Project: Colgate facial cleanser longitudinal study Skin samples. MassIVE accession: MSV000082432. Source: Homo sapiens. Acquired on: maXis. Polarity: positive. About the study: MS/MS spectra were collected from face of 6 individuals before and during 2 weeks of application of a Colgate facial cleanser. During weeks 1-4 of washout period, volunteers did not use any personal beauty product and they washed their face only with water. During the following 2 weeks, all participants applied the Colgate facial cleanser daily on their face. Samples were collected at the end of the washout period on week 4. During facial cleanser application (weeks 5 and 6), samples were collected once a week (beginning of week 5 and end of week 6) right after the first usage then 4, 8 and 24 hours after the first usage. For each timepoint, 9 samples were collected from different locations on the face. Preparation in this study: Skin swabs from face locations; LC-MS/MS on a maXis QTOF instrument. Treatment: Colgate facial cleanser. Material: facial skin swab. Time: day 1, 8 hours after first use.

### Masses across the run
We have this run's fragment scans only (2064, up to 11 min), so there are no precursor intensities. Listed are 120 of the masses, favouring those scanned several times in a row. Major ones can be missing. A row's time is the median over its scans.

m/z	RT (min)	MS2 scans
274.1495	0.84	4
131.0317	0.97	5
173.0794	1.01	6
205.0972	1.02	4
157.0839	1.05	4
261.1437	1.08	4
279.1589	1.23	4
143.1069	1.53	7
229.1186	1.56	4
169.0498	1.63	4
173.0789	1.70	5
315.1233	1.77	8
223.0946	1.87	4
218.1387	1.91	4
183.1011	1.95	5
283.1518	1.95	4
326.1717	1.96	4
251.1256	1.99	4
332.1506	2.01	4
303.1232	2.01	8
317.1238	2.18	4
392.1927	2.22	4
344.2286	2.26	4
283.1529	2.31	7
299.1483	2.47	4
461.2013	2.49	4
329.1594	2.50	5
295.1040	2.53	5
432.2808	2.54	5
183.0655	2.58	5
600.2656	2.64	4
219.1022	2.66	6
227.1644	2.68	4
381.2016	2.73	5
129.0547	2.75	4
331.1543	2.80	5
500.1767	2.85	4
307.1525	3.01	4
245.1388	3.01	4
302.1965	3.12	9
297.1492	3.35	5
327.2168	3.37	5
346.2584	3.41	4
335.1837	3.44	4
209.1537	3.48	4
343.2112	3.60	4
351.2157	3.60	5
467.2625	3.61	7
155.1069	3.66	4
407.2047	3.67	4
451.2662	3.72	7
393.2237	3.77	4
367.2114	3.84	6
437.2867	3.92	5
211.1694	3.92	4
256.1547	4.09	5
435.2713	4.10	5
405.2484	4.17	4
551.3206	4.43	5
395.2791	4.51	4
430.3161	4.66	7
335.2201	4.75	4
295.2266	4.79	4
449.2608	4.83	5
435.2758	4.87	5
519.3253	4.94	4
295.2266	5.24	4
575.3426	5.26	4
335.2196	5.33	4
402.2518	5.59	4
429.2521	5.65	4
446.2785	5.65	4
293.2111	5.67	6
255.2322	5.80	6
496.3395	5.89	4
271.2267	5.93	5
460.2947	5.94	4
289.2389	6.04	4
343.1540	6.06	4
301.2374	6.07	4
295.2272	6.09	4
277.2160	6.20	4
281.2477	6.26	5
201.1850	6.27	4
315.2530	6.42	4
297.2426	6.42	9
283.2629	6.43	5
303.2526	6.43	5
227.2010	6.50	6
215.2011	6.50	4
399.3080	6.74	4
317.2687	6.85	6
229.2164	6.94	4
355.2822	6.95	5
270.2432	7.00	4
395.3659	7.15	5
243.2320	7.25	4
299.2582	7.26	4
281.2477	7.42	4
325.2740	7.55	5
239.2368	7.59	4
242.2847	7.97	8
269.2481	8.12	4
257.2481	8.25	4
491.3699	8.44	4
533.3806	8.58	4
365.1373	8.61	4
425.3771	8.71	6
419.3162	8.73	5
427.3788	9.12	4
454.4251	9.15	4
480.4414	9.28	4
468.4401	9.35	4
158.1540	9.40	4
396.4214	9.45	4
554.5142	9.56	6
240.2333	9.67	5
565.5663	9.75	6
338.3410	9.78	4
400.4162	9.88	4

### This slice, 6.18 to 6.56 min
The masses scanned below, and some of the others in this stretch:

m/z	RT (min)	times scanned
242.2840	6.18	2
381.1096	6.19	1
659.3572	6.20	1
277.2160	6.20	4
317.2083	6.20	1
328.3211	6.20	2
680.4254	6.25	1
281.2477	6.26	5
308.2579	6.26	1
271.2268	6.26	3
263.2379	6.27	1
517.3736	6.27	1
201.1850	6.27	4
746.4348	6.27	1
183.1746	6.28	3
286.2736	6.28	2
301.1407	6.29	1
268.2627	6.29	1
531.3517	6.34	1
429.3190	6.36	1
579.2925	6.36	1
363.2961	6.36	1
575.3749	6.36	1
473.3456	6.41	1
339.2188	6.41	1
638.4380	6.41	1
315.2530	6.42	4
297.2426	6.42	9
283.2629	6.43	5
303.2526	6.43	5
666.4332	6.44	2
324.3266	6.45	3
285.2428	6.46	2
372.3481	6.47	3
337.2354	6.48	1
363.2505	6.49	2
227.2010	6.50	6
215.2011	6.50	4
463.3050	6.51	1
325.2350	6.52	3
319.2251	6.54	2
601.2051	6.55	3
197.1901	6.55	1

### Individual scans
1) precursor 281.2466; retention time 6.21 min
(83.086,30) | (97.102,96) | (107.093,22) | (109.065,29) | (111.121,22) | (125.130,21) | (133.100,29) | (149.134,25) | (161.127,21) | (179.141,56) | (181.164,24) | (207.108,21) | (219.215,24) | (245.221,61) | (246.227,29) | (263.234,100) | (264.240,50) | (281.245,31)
Ion formula C18H33O2+; adduct and structure open. Much of the strong signal is not assigned to this ion.

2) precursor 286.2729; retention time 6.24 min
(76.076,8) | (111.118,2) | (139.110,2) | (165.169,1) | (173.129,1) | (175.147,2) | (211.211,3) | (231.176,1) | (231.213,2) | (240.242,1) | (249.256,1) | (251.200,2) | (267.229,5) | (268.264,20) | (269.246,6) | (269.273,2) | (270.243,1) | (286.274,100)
Ion C17H36NO2+, likely [M+H]+ of C17H35NO2; structure open. (p = 0.76).
Annotated peaks: 76.076 = C3H10NO+; 111.118 = C8H15+; 268.264 = C17H34NO+; 269.246 = C17H33O2+; 270.243 = C16H32NO2+; 286.274 = precursor

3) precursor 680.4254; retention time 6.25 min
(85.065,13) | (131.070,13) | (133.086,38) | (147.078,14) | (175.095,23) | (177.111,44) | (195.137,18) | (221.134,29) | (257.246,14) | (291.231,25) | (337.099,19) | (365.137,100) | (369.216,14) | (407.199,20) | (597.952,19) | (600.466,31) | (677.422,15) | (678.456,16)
Ion formula probably C30H66NO13S+. This ion alone may not settle the call.

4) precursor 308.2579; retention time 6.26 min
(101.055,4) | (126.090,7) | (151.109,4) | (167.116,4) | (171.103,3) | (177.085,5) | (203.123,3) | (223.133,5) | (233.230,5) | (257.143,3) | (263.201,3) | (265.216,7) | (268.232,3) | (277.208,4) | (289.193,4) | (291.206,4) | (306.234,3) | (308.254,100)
Elutes with scan 2, and together they fit one molecule, C17H35NO2, as [M+H]+ there and [M+Na]+ here. That would make the ion C17H35NNaO2+.

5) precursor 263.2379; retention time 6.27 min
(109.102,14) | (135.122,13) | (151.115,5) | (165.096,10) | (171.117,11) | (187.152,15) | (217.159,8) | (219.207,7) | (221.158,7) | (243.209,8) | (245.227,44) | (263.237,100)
Ion C18H31O+, likely [M+H]+ of C18H30O; structure open.

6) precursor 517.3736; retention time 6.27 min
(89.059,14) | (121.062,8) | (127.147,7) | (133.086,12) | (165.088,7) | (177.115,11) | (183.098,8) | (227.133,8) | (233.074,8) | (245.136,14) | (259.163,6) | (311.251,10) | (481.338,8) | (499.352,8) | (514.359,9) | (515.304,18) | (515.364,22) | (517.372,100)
By mass alone: 127.147 C9H19+, 89.059 C4H9O2+. No formula scored well. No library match.

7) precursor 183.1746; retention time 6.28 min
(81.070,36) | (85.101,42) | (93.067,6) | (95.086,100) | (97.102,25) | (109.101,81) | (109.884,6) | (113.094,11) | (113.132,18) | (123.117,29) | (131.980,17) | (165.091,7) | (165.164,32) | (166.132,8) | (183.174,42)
[M+H-H2O]+ of C12H24O2; a weak lead is Dodecanoic acid, CCCCCCCCCCCC(=O)O or something close to it. (p = 0.61).
Annotated peaks: 81.070 = C6H9+; 85.101 = C6H13+; 95.086 = C7H11+; 109.101 = C8H13+; 113.132 = C8H17+; 123.117 = C9H15+; 165.164 = C12H21+; 183.174 = precursor

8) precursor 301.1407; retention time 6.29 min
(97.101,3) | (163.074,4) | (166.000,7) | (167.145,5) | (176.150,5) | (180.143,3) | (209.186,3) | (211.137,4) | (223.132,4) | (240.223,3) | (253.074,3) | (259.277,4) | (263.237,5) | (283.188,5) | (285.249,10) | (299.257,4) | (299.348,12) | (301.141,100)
Ion formula probably C16H22NaO4+. A better scan would help confirm this.

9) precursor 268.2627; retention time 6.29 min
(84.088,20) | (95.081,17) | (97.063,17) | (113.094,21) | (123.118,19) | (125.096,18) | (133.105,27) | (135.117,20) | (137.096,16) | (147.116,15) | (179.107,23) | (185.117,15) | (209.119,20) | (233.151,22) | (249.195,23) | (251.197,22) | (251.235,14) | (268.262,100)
Ion formula probably C17H34NO+.

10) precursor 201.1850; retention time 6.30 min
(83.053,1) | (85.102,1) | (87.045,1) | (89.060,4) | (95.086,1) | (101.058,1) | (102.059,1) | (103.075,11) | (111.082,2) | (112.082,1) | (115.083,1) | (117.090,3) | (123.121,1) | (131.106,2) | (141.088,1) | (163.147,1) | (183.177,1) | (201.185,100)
Ion C12H25O2+, likely [M+H]+ of C12H24O2; structure open. (p = 0.93). Class: Fatty Acyls.
Annotated peaks: 85.102 = C6H13+; 95.086 = C7H11+; 101.058 = C5H9O2+; 103.075 = C5H11O2+; 117.090 = C6H13O2+; 131.106 = C7H15O2+; 201.185 = precursor

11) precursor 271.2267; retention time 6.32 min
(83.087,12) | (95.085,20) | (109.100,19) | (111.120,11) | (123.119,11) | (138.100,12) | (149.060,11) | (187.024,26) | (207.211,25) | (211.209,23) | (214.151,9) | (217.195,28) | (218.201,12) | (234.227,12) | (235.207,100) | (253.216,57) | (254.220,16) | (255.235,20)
Ion C16H31O3+, likely [M+H]+ of C16H30O3; structure open. (p = 0.76).
Annotated peaks: 95.085 = C7H11+; 109.100 = C8H13+; 207.211 = C15H27+; 217.195 = C16H25+; 235.207 = C16H27O+; 253.216 = C16H29O2+

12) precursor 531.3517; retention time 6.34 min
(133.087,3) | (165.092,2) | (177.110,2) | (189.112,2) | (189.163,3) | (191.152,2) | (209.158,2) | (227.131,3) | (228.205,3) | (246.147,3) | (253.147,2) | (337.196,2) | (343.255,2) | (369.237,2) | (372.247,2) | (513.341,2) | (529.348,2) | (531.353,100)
Ion formula probably C26H52NaO9+. This ion alone may not settle the call.

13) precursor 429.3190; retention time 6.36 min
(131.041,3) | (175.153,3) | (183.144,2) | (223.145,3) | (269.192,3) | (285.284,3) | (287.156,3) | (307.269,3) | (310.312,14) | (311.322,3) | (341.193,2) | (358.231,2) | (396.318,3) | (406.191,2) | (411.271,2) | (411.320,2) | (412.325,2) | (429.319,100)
Ion formula probably C22H46NaO6+. This ion alone may not settle the call.

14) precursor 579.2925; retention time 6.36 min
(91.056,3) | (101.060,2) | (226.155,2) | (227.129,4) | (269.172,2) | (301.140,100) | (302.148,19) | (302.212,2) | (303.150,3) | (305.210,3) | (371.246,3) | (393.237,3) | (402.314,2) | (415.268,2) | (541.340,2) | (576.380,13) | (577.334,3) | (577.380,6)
Ion formula probably C32H44NaO8+. This ion alone may not settle the call. (p = 0.71).
Annotated peaks: 227.129 = C12H19O4+; 301.140 = C16H22NaO4+

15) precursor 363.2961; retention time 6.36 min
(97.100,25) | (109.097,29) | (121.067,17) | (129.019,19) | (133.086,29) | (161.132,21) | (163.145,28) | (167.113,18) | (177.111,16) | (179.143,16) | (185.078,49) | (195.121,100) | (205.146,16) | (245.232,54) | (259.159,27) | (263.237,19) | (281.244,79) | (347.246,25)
By mass alone: 161.132 C12H17+, 97.100 C7H13+. No formula scored well. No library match.

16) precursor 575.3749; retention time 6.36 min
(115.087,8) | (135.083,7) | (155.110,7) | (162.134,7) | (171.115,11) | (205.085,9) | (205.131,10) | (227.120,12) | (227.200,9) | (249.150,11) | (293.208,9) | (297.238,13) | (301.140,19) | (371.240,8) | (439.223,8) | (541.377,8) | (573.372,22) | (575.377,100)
Ion formula C28H56NaO10+; adduct and structure open. This ion alone may not settle the call.

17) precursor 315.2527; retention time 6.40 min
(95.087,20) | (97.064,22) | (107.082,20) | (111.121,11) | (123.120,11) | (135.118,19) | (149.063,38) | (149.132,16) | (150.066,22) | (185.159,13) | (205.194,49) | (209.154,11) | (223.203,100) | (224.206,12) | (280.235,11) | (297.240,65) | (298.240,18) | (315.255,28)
A weak lead: MG 15:1, C18H34O4, [M+H]+. (p = 0.58).
Annotated peaks: 97.064 = C6H9O+; 149.132 = C11H17+; 205.194 = C15H25+; 223.203 = C15H27O+; 297.240 = C18H33O3+; 315.255 = precursor

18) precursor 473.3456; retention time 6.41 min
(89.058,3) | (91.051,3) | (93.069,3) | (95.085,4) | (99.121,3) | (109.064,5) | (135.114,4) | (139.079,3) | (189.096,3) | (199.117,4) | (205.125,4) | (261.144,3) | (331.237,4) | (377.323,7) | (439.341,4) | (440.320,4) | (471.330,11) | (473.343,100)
Ion formula probably C26H49O7+. A better scan would help confirm this.

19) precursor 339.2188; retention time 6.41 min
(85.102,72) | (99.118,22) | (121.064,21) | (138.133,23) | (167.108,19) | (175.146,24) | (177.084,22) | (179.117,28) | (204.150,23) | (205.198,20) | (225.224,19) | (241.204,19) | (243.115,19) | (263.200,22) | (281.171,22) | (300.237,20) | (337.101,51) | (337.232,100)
Ion formula probably C16H35O5S+. A better scan would help confirm this. Much of the strong signal is not assigned to this ion.

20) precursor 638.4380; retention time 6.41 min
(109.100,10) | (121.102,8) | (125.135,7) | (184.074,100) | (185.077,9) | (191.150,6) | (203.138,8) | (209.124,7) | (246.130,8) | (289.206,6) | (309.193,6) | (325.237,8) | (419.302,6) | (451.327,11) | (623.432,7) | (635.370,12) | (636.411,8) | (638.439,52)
A weak lead: PS O-26:0, C32H64NO9P, [M+H]+. (p = 0.61).
Annotated peaks: 109.100 = C8H13+; 121.102 = C9H13+; 325.237 = C19H33O4+; 638.439 = precursor

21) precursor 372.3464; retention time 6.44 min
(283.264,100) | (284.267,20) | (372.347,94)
[M]+ of C22H46NO3; a weak lead is 2-hexadecanoyloxyethyl-(2-hydroxyethyl)-dimethylazanium, CCCCCCCCCCCCCCCC(=O)OCC[N+](C)(C)CCO or something close to it. (p = 0.63). Class: Organonitrogen compounds.
Annotated peaks: 283.264 = C18H35O2+; 372.347 = precursor

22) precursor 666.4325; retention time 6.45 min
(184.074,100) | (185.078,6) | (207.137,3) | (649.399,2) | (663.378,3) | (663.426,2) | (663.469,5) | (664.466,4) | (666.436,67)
Likely the lipid PC 25:1;O2 (C33H64NO10P, [M+H]+). (p = 0.79).
Annotated peaks: 184.074 = C5H15NO4P+; 666.436 = precursor

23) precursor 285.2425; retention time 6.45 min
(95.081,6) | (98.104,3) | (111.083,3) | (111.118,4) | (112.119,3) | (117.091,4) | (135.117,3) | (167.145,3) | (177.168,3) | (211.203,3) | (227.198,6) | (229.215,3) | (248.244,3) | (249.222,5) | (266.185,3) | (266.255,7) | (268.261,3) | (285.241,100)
Ion formula C17H33O3+; adduct and structure open. A better scan would help confirm this.

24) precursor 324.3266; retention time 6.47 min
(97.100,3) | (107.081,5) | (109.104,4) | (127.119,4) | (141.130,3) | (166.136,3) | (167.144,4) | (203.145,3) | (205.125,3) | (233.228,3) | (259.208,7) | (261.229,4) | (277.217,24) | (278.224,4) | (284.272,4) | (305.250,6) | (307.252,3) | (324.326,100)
Ion formula probably C21H42NO+. A better scan would help confirm this.

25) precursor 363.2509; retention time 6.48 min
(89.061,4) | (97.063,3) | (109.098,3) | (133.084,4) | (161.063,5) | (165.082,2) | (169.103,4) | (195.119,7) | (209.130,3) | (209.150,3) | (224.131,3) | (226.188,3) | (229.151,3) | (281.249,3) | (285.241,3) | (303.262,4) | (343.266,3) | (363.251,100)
Ion formula probably C20H36NaO4+. A better scan would help confirm this.

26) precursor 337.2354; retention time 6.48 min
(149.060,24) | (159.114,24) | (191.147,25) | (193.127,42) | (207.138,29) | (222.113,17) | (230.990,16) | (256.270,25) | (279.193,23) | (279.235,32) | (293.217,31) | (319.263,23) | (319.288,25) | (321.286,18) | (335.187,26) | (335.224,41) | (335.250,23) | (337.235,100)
Comes out with scan 17, and the two masses fit one molecule, C18H34O4, as [M+H]+ there and [M+Na]+ here. Without that clue: Ion formula probably C20H33O4+. A better scan would help confirm this.

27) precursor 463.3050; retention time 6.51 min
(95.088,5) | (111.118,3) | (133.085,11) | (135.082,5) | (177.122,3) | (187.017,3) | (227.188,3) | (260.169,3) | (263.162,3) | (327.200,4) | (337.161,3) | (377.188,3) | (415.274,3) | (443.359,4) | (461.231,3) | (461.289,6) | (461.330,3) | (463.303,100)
Ion formula probably C27H43O6+.

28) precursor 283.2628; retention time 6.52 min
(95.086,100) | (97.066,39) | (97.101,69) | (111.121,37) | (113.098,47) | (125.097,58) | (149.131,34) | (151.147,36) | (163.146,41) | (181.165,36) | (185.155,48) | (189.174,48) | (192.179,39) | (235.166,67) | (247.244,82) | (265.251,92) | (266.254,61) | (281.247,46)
Losses from the precursor: H2O to 265.251. By mass alone: 97.101 C7H13+, 97.066 C6H9O+, 95.086 C7H11+. No formula scored well. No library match.

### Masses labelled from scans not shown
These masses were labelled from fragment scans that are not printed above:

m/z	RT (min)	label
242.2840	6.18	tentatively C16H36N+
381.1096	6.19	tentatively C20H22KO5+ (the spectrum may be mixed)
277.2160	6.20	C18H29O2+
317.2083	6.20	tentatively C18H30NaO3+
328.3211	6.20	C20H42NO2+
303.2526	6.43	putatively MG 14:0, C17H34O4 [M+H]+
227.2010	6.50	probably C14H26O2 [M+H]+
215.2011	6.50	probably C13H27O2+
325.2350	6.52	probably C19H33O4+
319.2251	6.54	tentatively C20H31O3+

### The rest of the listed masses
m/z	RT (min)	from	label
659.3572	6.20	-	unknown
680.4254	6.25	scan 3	tentatively C30H66NO13S+
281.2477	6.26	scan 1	probably C18H33O2+ (the spectrum may be mixed)
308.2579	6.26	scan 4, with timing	probably [M+Na]+ of the molecule that gives 286.2736 (C17H35NO2)
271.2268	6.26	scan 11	probably C16H30O3 [M+H]+
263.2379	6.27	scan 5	probably C18H30O [M+H]+
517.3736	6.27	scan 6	unknown
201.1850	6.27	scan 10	probably C12H24O2 [M+H]+
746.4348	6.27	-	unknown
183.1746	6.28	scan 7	tentatively Dodecanoic acid or an isomer, C12H24O2 [M+H-H2O]+
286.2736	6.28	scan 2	probably C17H35NO2 [M+H]+
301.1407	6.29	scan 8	tentatively C16H22NaO4+
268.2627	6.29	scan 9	tentatively C17H34NO+
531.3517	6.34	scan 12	tentatively C26H52NaO9+
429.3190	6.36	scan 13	tentatively C22H46NaO6+
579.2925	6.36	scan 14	tentatively C32H44NaO8+
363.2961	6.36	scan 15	unknown
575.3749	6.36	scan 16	probably C28H56NaO10+
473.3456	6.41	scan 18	tentatively C26H49O7+
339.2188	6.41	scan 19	tentatively C16H35O5S+ (the spectrum may be mixed)
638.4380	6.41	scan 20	tentatively PS O-26:0, C32H64NO9P [M+H]+
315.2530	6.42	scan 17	tentatively MG 15:1, C18H34O4 [M+H]+
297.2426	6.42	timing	probably [M+H-H2O]+ of the molecule that gives 315.2530 (tentatively MG 15:1)
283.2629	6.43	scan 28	unknown
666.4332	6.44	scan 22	likely PC 25:1;O2, C33H64NO10P [M+H]+
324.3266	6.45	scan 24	tentatively C21H42NO+
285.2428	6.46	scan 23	probably C17H33O3+
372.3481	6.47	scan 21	tentatively 2-hexadecanoyloxyethyl-(2-hydroxyethyl)-dimethylazanium or an isomer, C22H46NO3 [M]+
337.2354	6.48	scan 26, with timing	tentatively C20H33O4+, though it may just be [M+Na]+ of the molecule that gives 315.2530 (tentatively MG 15:1)
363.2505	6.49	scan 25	tentatively C20H36NaO4+
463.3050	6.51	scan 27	tentatively C27H43O6+
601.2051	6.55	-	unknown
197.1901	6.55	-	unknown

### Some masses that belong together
- At 6.28 min, 2 masses probably come from one molecule, C17H35NO2: 286.2736 [M+H]+ and 308.2579 [M+Na]+.
- At 6.42 min, 2 masses probably come from one molecule, tentatively MG 15:1 (C18H34O4): 315.2530 [M+H]+ and 297.2426 [M+H-H2O]+.